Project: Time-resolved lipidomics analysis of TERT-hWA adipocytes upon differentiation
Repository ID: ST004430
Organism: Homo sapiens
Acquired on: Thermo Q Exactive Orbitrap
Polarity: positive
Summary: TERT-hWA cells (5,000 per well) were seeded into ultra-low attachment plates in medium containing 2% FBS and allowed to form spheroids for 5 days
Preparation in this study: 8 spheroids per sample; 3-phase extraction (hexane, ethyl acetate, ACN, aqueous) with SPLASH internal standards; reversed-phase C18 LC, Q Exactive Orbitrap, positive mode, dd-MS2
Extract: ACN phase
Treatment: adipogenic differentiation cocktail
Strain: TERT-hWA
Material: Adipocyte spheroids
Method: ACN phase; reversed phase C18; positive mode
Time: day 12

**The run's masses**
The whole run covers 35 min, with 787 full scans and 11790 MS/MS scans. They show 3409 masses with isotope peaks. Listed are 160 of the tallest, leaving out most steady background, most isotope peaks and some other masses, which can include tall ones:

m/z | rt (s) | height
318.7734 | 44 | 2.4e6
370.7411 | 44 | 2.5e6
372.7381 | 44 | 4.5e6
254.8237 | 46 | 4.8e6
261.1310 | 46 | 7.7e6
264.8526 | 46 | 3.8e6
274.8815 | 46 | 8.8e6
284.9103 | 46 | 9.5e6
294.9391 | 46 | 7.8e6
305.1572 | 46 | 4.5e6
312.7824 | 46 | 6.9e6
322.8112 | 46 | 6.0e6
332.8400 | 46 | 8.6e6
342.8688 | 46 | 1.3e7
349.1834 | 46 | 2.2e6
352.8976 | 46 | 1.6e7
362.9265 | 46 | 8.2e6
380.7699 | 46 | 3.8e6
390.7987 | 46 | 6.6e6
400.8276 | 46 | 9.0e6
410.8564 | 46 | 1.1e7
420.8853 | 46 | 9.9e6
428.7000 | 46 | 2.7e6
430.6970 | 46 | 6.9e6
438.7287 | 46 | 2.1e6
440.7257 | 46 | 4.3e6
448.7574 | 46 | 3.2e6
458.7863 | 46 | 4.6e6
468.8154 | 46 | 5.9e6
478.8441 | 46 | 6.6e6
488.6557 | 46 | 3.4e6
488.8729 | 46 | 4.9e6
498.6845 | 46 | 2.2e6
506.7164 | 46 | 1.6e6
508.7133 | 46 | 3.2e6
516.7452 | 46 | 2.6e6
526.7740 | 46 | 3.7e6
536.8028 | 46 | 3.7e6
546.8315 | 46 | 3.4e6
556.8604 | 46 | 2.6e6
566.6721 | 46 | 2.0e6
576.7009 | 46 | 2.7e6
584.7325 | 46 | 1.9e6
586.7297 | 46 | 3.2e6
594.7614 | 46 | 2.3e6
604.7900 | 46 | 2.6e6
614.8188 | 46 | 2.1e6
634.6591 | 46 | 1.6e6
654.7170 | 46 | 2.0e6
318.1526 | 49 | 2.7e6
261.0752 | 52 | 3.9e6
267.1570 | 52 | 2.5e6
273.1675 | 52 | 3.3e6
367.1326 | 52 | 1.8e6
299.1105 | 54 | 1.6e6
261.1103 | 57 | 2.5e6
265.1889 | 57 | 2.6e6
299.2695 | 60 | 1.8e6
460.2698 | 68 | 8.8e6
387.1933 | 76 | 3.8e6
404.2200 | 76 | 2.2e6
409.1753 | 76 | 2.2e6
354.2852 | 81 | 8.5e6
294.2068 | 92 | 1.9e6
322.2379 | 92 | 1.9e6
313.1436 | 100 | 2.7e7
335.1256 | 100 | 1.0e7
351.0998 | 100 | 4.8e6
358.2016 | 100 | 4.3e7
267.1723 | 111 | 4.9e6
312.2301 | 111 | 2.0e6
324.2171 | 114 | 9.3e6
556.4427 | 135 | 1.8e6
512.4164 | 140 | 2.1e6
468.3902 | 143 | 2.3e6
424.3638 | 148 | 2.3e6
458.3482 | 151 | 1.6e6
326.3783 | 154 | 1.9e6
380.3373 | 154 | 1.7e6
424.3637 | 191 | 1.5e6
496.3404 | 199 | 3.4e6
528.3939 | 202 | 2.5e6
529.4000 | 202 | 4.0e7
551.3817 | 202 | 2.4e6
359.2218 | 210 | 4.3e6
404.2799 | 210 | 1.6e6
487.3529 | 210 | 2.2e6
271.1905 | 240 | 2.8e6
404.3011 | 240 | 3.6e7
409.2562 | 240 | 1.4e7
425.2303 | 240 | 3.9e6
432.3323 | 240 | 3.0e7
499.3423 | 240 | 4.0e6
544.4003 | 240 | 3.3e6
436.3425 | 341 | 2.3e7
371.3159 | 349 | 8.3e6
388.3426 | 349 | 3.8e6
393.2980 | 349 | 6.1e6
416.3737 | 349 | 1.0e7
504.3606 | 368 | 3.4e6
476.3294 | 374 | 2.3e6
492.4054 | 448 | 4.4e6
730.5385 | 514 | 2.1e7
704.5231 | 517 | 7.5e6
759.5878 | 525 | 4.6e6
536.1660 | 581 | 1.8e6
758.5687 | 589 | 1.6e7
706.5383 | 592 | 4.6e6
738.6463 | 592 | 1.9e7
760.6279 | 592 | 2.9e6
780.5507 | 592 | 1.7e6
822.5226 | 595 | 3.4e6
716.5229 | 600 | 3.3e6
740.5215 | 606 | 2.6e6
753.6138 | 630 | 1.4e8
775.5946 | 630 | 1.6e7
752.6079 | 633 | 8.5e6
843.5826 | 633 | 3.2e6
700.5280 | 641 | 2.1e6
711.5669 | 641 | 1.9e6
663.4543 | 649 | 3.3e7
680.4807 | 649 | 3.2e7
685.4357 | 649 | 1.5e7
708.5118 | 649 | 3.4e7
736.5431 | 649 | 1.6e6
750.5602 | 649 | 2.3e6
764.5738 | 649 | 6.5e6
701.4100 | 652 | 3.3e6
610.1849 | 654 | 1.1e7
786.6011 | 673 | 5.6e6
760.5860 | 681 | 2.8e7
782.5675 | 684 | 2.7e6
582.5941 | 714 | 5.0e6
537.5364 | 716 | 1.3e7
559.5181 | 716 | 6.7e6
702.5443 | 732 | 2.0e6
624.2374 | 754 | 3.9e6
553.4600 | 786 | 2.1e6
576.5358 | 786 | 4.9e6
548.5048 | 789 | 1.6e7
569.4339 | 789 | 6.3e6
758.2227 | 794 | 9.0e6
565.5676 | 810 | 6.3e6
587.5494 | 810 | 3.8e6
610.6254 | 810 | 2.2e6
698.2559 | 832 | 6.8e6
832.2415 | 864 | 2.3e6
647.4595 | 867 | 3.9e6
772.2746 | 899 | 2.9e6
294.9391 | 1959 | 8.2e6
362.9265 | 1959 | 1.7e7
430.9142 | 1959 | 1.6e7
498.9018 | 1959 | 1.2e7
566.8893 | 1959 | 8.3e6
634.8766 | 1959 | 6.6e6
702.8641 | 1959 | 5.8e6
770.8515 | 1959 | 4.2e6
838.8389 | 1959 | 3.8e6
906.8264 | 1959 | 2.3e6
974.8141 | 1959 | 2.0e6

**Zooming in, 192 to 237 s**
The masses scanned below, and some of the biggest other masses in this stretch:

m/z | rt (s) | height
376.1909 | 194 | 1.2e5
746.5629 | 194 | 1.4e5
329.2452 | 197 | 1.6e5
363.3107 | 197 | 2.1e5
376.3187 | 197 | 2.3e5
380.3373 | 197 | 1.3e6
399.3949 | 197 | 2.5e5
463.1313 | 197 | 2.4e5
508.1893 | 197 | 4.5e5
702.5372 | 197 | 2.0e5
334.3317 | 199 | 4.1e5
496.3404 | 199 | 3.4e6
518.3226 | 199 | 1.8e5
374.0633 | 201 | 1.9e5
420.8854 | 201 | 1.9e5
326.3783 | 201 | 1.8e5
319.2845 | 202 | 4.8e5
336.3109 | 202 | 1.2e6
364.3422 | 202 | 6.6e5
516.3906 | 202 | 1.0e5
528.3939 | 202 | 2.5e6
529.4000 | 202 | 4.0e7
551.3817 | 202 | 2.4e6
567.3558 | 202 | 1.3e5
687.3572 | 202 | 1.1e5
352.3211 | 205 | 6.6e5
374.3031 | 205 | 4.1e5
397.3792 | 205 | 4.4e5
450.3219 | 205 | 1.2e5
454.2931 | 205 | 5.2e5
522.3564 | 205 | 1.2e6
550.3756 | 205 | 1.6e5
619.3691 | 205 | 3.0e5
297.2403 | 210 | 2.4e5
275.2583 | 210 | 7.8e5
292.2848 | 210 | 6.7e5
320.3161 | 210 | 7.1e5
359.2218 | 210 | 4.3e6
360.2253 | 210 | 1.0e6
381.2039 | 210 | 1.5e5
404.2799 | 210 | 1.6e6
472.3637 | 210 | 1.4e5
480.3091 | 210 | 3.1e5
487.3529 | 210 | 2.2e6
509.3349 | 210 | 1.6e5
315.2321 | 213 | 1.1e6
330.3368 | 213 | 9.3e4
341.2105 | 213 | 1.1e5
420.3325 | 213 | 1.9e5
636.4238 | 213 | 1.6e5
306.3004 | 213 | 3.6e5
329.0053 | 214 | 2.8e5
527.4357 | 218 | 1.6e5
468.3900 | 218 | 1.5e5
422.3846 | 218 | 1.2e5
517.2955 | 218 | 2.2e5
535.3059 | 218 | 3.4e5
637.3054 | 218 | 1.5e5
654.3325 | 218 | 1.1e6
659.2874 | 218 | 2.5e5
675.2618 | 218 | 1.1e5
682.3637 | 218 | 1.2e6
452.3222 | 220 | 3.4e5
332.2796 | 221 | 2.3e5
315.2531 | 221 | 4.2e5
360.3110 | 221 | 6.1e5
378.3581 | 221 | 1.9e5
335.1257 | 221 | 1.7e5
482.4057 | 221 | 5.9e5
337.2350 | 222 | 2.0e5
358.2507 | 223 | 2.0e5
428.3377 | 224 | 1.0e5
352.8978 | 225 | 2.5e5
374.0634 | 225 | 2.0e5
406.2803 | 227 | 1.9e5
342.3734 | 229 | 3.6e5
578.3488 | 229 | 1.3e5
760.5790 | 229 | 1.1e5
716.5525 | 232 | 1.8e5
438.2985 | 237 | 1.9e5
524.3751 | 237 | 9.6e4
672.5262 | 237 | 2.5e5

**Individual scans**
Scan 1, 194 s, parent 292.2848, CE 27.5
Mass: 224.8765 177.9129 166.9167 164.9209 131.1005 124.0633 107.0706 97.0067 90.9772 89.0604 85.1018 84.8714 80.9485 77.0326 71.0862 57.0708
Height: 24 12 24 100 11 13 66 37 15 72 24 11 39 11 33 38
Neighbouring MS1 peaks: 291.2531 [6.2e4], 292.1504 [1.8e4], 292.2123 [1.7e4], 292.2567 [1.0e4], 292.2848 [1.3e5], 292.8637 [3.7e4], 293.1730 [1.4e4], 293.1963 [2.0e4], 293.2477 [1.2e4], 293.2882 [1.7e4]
Ion C16H38NO3+, likely [M+NH4]+ of C16H34O3; structure open. Much of the strong signal is not assigned to this ion.

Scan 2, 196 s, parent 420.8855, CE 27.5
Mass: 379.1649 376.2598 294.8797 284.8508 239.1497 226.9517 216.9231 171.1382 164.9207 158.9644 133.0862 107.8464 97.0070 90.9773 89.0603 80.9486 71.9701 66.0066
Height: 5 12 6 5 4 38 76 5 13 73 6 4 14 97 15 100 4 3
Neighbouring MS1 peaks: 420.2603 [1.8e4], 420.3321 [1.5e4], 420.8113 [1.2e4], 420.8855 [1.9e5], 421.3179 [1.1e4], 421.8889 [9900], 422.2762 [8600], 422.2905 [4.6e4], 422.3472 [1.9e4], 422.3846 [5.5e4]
Reads as inorganic or metal-containing ion.

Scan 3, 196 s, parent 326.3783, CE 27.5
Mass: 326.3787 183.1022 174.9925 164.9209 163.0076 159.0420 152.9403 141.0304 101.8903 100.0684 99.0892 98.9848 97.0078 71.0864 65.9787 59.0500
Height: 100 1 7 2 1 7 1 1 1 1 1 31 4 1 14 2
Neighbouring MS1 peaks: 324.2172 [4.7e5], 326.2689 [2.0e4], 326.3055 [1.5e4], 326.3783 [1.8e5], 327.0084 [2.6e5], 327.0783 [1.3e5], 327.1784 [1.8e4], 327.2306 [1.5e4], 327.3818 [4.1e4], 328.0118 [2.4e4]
Ion formula probably C22H48N+. This spectrum alone may not be enough to confirm it.

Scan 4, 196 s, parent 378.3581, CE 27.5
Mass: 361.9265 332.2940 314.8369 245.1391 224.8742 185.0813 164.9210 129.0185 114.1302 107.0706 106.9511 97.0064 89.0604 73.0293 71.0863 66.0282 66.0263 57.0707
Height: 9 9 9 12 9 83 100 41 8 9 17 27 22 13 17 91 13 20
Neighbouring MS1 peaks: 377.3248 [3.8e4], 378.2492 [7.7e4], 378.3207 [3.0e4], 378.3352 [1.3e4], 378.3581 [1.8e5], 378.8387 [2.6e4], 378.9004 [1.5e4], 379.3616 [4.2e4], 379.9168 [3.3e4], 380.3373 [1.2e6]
Ion formula probably C21H48NO4+. Much of the strong signal is not assigned to this ion. The spectrum may be mixed.

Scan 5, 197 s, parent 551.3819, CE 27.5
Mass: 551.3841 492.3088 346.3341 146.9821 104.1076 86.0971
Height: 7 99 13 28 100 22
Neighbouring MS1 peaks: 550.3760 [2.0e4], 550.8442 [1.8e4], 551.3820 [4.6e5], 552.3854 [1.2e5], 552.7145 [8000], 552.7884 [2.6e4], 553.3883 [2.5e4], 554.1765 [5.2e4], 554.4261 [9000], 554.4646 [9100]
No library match. No confident formula. Neutral losses: C3H9N to 492.3088. Low-mass fragments fit 104.1076 C5H14NO+. Commonly read as 104.1076 (choline), though other structures fit.

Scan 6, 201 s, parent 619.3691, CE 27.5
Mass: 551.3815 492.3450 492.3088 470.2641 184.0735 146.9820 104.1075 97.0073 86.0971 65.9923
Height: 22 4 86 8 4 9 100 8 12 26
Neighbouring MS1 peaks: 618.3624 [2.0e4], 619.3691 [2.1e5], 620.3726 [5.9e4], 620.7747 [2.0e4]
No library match. No confident formula. Low-mass fragments fit 104.1075 C5H14NO+, 86.0971 C5H12N+. Commonly read as 104.1075 (choline), though other structures fit.

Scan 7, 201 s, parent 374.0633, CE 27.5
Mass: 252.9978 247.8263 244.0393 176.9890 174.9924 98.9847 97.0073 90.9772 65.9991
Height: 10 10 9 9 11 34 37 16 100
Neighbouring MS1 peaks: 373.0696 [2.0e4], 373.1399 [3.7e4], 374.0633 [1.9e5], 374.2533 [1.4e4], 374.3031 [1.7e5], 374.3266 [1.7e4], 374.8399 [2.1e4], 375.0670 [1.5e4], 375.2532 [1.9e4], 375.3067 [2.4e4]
Reads as inorganic or metal-containing ion. A better scan would help confirm this. The spectrum may be mixed.

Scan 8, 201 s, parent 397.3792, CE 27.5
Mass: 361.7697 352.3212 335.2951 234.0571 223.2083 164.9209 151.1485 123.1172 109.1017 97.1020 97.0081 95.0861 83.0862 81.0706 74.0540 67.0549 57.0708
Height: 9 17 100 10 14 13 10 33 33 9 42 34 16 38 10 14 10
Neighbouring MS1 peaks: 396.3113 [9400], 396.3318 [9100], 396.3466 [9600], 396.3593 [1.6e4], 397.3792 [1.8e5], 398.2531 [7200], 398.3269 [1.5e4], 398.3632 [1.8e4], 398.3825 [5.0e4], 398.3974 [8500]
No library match. No confident formula. Neutral losses: C2H7N to 352.3212. Low-mass fragments fit 151.1485 C11H19+, 123.1172 C9H15+, 109.1017 C8H13+, 95.0861 C7H11+, 83.0862 C6H11+, 67.0549 C5H7+.

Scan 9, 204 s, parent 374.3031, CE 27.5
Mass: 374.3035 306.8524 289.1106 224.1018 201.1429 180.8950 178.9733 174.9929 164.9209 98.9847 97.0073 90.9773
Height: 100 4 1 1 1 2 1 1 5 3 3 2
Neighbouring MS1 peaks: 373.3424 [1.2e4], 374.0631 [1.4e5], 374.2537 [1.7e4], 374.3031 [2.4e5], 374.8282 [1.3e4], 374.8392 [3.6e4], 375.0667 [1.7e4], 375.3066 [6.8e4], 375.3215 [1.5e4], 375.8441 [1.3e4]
The ion is C22H41NNaO2+. This ion alone may not settle the call.

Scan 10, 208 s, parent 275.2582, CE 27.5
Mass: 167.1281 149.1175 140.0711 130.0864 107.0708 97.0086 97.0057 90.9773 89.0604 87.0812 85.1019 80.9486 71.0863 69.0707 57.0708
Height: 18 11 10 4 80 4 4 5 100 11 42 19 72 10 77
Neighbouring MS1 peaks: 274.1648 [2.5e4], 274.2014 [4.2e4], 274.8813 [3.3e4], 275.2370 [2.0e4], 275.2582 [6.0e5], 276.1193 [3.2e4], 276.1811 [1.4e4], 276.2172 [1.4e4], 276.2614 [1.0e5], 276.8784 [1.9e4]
This mass peaks at the same time as that of scan 1, and the two masses fit one molecule, C16H34O3, as [M+NH4]+ there and [M+H]+ here. [M+H]+ of C16H34O3; probably 2-(2-dodecoxyethoxy)ethanol, CCCCCCCCCCCCOCCOCCO or a near isomer.
Fragment ions:
57.0708: C4H9+
69.0707: C5H9+
71.0863: C5H11+
85.1019: C6H13+ (loss of C10H22O3)
87.0812: C5H11O+ (loss of C11H24O2)
107.0708: C4H11O3+ (loss of C12H24)
149.1175: C7H17O3+ (loss of C9H18)

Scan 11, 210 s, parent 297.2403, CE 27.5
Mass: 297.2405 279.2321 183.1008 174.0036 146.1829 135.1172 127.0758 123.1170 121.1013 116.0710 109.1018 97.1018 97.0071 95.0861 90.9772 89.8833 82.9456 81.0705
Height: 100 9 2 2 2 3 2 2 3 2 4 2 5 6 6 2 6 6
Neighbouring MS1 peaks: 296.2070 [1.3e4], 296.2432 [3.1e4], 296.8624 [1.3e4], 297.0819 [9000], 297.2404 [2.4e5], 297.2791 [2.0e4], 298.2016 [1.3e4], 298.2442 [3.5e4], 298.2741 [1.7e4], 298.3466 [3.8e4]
The ion is C16H34NaO3+. This ion alone may not settle the call.

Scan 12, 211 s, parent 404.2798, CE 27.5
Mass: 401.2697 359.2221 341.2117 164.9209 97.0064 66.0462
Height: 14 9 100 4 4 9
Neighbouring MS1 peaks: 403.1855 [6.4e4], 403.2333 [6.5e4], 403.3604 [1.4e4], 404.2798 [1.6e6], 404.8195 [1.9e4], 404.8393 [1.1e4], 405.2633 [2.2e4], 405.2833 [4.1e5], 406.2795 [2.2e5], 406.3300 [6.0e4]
Ion formula probably C24H38NO4+.
Fragment ions:
341.2117: C22H29O3+
359.2221: C22H31O4+ (loss of C2H7N)

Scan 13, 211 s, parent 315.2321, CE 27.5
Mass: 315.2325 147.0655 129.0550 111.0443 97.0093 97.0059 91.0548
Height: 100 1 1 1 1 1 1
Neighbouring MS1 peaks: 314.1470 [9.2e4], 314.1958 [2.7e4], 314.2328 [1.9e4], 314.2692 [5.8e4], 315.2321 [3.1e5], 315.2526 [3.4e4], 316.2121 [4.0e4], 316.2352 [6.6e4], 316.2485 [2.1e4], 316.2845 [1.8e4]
The ion is C21H31O2+. A better scan would help confirm this.

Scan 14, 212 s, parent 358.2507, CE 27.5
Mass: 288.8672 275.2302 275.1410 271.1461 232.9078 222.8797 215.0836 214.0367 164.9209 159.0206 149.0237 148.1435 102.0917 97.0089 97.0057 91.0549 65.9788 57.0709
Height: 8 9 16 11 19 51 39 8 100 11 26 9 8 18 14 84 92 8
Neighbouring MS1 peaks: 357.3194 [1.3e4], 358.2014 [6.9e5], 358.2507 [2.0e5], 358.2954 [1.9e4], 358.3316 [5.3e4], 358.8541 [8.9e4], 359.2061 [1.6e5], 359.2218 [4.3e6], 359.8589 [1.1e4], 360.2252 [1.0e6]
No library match. No confident formula. Low-mass fragments fit 102.0917 C5H12NO+, 91.0549 C7H7+. Commonly read as 91.0549 (benzyl or tropylium), though other structures fit. The spectrum may be mixed.

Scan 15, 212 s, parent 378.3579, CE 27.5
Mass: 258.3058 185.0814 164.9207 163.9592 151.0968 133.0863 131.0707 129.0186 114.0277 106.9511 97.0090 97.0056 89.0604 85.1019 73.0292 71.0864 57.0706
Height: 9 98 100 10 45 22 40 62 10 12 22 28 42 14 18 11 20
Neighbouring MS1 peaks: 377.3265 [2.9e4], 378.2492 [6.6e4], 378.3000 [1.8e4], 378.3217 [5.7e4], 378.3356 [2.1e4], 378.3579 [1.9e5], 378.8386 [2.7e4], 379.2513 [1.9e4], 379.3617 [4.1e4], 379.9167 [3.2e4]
Ion formula probably C21H48NO4+. The spectrum may be mixed.

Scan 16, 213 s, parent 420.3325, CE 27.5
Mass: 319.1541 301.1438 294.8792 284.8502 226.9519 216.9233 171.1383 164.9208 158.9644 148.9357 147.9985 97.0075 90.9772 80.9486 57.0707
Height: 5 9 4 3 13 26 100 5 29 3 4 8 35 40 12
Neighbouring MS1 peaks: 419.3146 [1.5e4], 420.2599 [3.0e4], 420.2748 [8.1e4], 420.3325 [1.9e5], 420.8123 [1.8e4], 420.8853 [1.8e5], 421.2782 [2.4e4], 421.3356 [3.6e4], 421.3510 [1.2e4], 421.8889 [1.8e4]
[M+NH4]+ of C22H42O6; best candidate, uncertain: Triethylene glycol bis(2-ethylhexanoate), CCCCC(CC)C(=O)OCCOCCOCCOC(=O)C(CC)CCCC. Much of the strong signal is not assigned to this ion.

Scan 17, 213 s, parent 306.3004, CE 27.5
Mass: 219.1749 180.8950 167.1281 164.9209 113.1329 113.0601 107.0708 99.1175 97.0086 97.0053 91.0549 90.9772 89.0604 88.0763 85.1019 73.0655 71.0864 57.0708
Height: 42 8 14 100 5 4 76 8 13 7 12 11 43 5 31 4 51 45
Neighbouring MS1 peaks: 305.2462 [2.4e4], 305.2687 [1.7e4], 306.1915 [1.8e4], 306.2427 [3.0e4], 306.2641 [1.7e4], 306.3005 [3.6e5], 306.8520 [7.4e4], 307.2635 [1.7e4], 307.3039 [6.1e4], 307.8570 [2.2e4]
Ion C17H40NO3+, likely [M+NH4]+ of C17H36O3; structure open.
Possible structures for C17H36O3 [M+NH4]+ (probability):
2-(2-tridecoxyethoxy)ethanol, CCCCCCCCCCCCCOCCOCCO (0.22)
2-[2-(11-methyldodecoxy)ethoxy]ethanol, CC(C)CCCCCCCCCCOCCOCCO (0.04)
something else (0.74)
Fragment ions:
57.0708: C4H9+
71.0864: C5H11+
85.1019: C6H13+
99.1175: C7H15+
107.0708: C4H11O3+ (loss of C13H29N)
113.1329: C8H17+

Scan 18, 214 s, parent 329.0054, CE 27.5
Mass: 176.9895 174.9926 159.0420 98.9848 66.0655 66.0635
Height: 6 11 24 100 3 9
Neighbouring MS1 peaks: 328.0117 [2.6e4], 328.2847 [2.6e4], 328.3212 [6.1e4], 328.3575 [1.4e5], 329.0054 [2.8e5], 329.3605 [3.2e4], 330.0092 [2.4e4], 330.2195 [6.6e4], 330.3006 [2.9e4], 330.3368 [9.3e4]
Ion formula probably C9H19Cl3O4P+. What was isolated is the M+2 isotope of that ion.

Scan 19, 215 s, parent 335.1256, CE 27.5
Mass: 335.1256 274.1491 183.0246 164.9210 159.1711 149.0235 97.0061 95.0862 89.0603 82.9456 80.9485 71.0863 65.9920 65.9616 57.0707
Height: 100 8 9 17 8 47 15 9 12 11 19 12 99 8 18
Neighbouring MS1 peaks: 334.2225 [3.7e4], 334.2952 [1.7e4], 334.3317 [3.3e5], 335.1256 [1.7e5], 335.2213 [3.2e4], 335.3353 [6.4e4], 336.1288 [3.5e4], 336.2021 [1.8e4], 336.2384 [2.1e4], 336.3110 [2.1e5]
The ion is C19H20NaO4+. This ion alone may not settle the call.

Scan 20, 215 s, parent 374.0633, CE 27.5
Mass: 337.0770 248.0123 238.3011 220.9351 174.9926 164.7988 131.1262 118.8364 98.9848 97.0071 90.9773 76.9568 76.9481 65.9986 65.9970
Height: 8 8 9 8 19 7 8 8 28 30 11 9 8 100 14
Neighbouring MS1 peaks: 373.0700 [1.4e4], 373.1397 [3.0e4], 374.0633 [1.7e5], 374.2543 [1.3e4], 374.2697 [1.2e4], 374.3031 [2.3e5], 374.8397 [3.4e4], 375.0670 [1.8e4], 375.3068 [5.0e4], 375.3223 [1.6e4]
Reads as inorganic or metal-containing ion. A better scan would help confirm this. The spectrum may be mixed.

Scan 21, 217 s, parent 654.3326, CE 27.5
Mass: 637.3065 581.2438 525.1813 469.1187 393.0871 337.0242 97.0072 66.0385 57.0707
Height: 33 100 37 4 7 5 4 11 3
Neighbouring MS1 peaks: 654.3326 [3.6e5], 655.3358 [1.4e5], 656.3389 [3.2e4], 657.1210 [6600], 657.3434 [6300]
Ion formula probably C33H54NO8P2+.
Possible structures for C33H50O8P2 [M+NH4]+ (probability):
CC(C)(C)c1ccc(OP2(=O)OCC3(CO2)COP(=O)(Oc2ccc(C(C)(C)C)cc2C(C)(C)C)OC3)c(C(C)(C)C)c1 (0.33)
something else (0.67)
Fragment ions:
337.0242: C11H15O8P2+
393.0871: C15H23O8P2+
469.1187: C21H27O8P2+ (loss of C12H27N)
525.1813: C25H35O8P2+ (loss of C8H19N)
581.2438: C29H43O8P2+ (loss of C4H11N)
637.3065: C33H51O8P2+ (loss of NH3)

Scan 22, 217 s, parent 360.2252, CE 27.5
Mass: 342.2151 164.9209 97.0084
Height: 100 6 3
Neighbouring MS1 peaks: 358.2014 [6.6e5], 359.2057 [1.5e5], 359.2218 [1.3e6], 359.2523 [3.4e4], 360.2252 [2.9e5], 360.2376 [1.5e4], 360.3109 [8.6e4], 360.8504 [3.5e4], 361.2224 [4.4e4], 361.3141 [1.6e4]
The ion is C22H31O4+. What was isolated is the M+1 isotope of that ion.

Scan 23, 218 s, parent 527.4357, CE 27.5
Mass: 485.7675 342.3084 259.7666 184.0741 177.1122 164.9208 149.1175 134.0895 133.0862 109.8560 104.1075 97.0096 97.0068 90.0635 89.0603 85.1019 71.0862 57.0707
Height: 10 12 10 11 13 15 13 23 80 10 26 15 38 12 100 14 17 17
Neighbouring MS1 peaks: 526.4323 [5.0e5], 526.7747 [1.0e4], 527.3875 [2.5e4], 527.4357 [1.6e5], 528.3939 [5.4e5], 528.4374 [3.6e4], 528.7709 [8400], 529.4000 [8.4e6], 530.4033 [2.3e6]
The ion is C27H60NO8+. What was isolated is the M+1 isotope of that ion.

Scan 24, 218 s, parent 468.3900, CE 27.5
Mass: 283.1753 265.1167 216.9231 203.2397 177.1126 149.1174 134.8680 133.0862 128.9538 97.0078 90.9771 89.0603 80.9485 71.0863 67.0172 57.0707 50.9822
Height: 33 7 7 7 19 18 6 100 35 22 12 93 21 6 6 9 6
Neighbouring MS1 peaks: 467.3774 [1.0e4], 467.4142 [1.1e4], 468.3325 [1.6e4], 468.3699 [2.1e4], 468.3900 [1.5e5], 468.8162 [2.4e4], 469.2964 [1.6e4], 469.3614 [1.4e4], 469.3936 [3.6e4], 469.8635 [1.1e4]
Ion C24H54NO7+, likely [M+NH4]+ of C24H50O7; structure open.
Possible structures for C24H50O7 [M+NH4]+ (probability):
Hexaethylene glycol monododecyl ether, CCCCCCCCCCCCOCCOCCOCCOCCOCCOCCO (0.19)
something else (0.81)
Fragment ions:
57.0707: C4H9+
67.0172: C4H3O+
71.0863: C5H11+
149.1174: C7H17O3+
283.1753: C12H27O7+ (loss of C12H27N)

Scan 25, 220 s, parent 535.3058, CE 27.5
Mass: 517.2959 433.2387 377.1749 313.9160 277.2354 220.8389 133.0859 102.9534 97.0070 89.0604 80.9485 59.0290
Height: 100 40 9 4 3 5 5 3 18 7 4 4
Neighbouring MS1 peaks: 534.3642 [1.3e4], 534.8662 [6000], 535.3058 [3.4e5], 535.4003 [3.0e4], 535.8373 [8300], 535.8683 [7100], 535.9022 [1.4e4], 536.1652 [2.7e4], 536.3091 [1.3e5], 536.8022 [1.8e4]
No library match. Candidate ion formulas, none certain: C25H47N2O8S+ 0.30. Neutral losses: H2O to 517.2959. Low-mass fragments fit 89.0604 C4H9O2+.

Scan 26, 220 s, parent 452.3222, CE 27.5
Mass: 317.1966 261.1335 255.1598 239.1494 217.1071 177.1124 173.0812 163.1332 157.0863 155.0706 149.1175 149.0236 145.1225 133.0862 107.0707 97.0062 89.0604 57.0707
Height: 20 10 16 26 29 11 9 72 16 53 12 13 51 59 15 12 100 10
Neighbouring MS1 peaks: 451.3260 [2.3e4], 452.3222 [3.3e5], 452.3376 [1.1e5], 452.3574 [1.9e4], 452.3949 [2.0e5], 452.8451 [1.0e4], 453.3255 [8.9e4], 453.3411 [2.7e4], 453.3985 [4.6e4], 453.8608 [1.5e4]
[M+NH4]+ of C22H42O8, probably Bis[2-(2-butoxyethoxy)ethyl] hexandioate, CCCCOCCOCCOC(=O)CCCCC(=O)OCCOCCOCCCC.
Possible structures for C22H42O8 [M+NH4]+ (probability):
Bis[2-(2-butoxyethoxy)ethyl] hexandioate, CCCCOCCOCCOC(=O)CCCCC(=O)OCCOCCOCCCC (0.71)
something else (0.29)
Fragment ions:
57.0707: C4H9+
89.0604: C4H9O2+
107.0707: C4H11O3+
133.0862: C6H13O3+
145.1225: C8H17O2+
149.0236: C8H5O3+
149.1175: C7H17O3+
155.0706: C8H11O3+
157.0863: C8H13O3+
163.1332: C8H19O3+
173.0812: C8H13O4+
177.1124: C8H17O4+
217.1071: C10H17O5+
239.1494: C10H23O6+

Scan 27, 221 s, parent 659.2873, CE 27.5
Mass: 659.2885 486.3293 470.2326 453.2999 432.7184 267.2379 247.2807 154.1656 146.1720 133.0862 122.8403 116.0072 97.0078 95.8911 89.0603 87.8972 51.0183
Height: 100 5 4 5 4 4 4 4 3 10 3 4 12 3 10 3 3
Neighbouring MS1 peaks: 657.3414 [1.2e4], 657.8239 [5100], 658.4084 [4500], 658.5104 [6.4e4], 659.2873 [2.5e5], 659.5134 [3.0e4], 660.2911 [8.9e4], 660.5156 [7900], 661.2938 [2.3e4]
Elutes with scan 21, and the two masses fit one molecule, C33H50O8P2, as [M+NH4]+ there and [M+Na]+ here. The ion is then C33H50NaO8P2+.

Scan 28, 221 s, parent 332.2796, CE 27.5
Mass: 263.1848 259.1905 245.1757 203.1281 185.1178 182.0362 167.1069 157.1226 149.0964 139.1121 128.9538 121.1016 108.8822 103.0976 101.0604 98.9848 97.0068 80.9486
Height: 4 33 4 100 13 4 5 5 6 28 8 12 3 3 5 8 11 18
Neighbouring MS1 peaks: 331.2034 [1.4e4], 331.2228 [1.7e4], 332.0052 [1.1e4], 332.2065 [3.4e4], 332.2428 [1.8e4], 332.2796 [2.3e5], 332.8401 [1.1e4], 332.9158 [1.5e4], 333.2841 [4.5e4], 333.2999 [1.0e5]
[M+NH4]+ of C18H34O4; best candidate, uncertain: Dibutyl sebacate, CCCCOC(=O)CCCCCCCCC(=O)OCCCC.
Possible structures for C18H34O4 [M+NH4]+ (probability):
Dibutyl sebacate, CCCCOC(=O)CCCCCCCCC(=O)OCCCC (0.62)
10-octoxy-10-oxodecanoic acid, CCCCCCCCOC(=O)CCCCCCCCC(=O)O (0.04)
1-O-butyl 10-O-(2-methylpropyl) decanedioate, CCCCOC(=O)CCCCCCCCC(=O)OCC(C)C (0.04)
bis(2-methylpropyl) decanedioate, CC(C)COC(=O)CCCCCCCCC(=O)OCC(C)C (0.03)
ditert-butyl decanedioate, CC(C)(C)OC(=O)CCCCCCCCC(=O)OC(C)(C)C (0.03)
something else (0.24)
Fragment ions:
101.0604: C5H9O2+
121.1016: C9H13+
139.1121: C9H15O+
149.0964: C10H13O+
157.1226: C9H17O2+ (loss of C9H21NO2)
167.1069: C10H15O2+
203.1281: C10H19O4+ (loss of C8H19N)
259.1905: C14H27O4+ (loss of C4H11N)

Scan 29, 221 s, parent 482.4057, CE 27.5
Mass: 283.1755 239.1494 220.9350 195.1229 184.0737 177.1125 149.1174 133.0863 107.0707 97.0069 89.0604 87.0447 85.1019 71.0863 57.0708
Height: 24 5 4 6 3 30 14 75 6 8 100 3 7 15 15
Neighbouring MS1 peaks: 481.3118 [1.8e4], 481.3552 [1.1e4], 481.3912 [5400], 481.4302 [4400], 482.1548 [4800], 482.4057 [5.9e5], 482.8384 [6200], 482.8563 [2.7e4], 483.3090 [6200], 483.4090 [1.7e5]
Ion C25H56NO7+, likely [M+NH4]+ of C25H52O7; structure open.
Possible structures for C25H52O7 [M+NH4]+ (probability):
CCCCCCCCCCCCCOCCOCCOCCOCCOCCOCCO (0.27)
CCCCCCCCCCCC(C)OCCOCCOCCOCCOCCOCCO (in silico) (0.08)
something else (0.65)
Fragment ions:
57.0708: C4H9+
71.0863: C5H11+
85.1019: C6H13+
107.0707: C4H11O3+
149.1174: C7H17O3+
195.1229: C8H19O5+
239.1494: C10H23O6+
283.1755: C12H27O7+ (loss of C13H29N)

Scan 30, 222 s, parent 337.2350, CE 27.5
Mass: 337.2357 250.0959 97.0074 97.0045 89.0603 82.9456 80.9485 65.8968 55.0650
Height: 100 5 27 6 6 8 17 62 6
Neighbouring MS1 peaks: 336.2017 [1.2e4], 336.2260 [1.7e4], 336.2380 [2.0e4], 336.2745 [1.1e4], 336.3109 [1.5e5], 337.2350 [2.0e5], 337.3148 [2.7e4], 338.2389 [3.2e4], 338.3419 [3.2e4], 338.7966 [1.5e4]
The ion is C18H34NaO4+. This ion alone may not settle the call. Much of the strong signal is not assigned to this ion.

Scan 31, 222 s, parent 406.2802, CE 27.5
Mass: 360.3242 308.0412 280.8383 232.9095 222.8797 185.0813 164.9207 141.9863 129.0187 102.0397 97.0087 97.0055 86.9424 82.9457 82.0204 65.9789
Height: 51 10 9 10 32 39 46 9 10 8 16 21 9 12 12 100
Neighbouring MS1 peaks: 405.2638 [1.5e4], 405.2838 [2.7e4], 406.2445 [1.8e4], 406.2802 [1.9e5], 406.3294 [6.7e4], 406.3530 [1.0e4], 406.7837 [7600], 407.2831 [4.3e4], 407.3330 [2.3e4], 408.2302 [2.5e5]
Ion formula probably C20H40NO7+. This spectrum alone may not be enough to confirm it. Much of the strong signal is not assigned to this ion.

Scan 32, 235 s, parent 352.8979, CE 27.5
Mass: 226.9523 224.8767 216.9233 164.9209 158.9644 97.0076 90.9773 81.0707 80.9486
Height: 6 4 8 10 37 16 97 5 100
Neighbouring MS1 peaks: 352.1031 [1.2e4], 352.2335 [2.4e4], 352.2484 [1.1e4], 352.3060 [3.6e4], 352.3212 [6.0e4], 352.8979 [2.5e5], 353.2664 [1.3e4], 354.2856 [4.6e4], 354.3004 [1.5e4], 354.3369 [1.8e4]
Reads as inorganic or metal-containing ion.

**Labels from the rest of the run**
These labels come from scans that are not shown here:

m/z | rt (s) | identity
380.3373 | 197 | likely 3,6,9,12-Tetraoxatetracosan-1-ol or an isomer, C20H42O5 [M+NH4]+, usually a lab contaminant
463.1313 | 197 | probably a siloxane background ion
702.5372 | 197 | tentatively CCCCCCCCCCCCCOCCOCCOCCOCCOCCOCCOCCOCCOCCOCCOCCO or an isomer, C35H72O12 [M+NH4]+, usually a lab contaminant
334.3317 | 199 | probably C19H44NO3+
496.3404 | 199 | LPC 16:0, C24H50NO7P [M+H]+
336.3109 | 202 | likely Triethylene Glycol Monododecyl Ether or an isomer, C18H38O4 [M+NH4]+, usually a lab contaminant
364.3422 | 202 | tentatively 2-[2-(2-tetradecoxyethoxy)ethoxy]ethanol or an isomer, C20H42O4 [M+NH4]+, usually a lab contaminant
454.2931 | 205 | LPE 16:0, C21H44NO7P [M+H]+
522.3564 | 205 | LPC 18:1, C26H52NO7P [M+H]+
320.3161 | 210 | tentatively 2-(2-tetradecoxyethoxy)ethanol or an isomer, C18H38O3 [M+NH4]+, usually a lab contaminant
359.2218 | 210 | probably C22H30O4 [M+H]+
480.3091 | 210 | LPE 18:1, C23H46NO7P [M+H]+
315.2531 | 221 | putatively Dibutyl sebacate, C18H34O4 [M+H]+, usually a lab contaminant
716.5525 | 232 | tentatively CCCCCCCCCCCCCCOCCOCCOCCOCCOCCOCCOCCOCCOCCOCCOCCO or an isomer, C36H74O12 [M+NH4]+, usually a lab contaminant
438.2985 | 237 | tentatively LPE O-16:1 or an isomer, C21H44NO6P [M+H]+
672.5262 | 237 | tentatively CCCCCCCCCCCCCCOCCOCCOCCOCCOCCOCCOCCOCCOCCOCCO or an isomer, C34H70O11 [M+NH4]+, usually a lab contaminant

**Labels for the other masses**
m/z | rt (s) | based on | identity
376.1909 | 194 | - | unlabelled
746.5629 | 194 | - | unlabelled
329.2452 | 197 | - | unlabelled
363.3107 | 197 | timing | probably [M+H]+ of the molecule that gives 380.3373 (likely 3,6,9,12-Tetraoxatetracosan-1-ol or an isomer), usually a lab contaminant
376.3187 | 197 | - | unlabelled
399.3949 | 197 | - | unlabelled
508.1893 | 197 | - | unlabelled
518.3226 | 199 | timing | probably [M+Na]+ of the molecule that gives 496.3404 (LPC 16:0)
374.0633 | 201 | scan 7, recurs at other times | probably an inorganic or metal-containing ion (perhaps background, or a peak's tail)
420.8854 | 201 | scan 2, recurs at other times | probably an inorganic or metal-containing ion (perhaps background, or a peak's tail)
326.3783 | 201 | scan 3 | tentatively C22H48N+
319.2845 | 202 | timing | probably [M+H]+ of the molecule that gives 336.3109 (likely Triethylene Glycol Monododecyl Ether or an isomer), usually a lab contaminant
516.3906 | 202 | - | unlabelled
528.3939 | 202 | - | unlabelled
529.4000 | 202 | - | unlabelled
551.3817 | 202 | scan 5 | unlabelled
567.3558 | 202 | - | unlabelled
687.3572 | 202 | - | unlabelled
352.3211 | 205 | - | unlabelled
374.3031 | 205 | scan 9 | probably C22H41NNaO2+
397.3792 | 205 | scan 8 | unlabelled
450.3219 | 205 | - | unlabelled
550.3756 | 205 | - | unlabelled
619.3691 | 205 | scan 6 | unlabelled
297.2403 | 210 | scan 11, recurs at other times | probably C16H34NaO3+ (perhaps background, or a peak's tail)
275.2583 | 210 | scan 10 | likely 2-(2-dodecoxyethoxy)ethanol or an isomer, C16H34O3 [M+H]+, usually a lab contaminant
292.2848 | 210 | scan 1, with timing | probably [M+NH4]+ of the molecule that gives 275.2583 (likely 2-(2-dodecoxyethoxy)ethanol or an isomer), usually a lab contaminant
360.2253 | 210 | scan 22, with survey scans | probably an isotope peak of 359.2218
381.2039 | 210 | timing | probably [M+Na]+ of the molecule that gives 359.2218 (C22H30O4)
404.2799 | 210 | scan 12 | tentatively C24H38NO4+
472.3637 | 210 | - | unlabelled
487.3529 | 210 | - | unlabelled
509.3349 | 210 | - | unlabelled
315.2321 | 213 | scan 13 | probably C21H31O2+
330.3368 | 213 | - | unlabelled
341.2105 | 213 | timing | probably [M+H-H2O]+ of the molecule that gives 359.2218 (C22H30O4)
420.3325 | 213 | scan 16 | tentatively Triethylene glycol bis(2-ethylhexanoate), C22H42O6 [M+NH4]+ (the spectrum may be mixed), usually a lab contaminant
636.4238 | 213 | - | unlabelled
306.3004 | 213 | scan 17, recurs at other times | probably C17H36O3 [M+NH4]+ (perhaps background, or a peak's tail)
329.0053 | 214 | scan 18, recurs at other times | perhaps an isotope peak of C9H19Cl3O4P+ (perhaps background, or a peak's tail)
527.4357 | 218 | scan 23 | perhaps an isotope peak of C27H60NO8+
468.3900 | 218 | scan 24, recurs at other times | probably C24H50O7 [M+NH4]+ (perhaps background, or a peak's tail)
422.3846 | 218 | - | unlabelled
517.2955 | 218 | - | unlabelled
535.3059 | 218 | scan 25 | unlabelled
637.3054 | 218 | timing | probably [M+H]+ of the molecule that gives 654.3325 (tentatively C33H50O8P2)
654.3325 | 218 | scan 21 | tentatively C33H54NO8P2+, which with 637.3054, 659.2874 and 675.2618 fits [M+NH4]+ of C33H50O8P2
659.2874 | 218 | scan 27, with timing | probably [M+Na]+ of the molecule that gives 654.3325 (tentatively C33H50O8P2)
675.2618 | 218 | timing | probably [M+K]+ of the molecule that gives 654.3325 (tentatively C33H50O8P2)
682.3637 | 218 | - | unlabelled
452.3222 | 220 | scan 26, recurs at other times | likely Bis[2-(2-butoxyethoxy)ethyl] hexandioate, C22H42O8 [M+NH4]+, usually a lab contaminant (perhaps background, or a peak's tail)
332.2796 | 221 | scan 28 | tentatively Dibutyl sebacate, C18H34O4 [M+NH4]+, usually a lab contaminant
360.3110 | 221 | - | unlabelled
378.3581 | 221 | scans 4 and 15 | tentatively C21H48NO4+ (the spectrum may be mixed)
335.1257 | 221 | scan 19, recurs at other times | probably C19H20NaO4+ (perhaps background, or a peak's tail)
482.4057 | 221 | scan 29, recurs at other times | probably C25H52O7 [M+NH4]+ (perhaps background, or a peak's tail)
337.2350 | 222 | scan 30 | probably C18H34NaO4+ (the spectrum may be mixed)
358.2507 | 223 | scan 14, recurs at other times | unlabelled (perhaps background, or a peak's tail)
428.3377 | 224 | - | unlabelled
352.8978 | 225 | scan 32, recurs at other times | probably an inorganic or metal-containing ion (perhaps background, or a peak's tail)
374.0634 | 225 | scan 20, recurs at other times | probably an inorganic or metal-containing ion (perhaps background, or a peak's tail)
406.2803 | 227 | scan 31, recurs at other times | tentatively C20H40NO7+ (the spectrum may be mixed) (perhaps background, or a peak's tail)
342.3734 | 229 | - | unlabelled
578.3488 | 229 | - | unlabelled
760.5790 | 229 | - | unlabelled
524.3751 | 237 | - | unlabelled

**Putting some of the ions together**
- At 197 s, 2 masses probably come from one molecule, likely 3,6,9,12-Tetraoxatetracosan-1-ol or an isomer (C20H42O5), usually a lab contaminant: 380.3373 [M+NH4]+ and 363.3107 [M+H]+.
- At 199 s, 2 masses probably come from one molecule, LPC 16:0 (C24H50NO7P): 496.3404 [M+H]+ and 518.3226 [M+Na]+.
- At 202 s, 2 masses probably come from one molecule, likely Triethylene Glycol Monododecyl Ether or an isomer (C18H38O4), usually a lab contaminant: 336.3109 [M+NH4]+ and 319.2845 [M+H]+.
- At 210 s, 2 masses probably come from one molecule, likely 2-(2-dodecoxyethoxy)ethanol or an isomer (C16H34O3), usually a lab contaminant: 275.2583 [M+H]+ and 292.2848 [M+NH4]+.
- At 210 s, 3 masses probably come from one molecule, C22H30O4: 359.2218 [M+H]+, 381.2039 [M+Na]+ and 341.2105 [M+H-H2O]+.
- At 218 s, 4 masses probably come from one molecule, C33H50O8P2: 654.3325 [M+NH4]+, 637.3054 [M+H]+, 659.2874 [M+Na]+ and 675.2618 [M+K]+.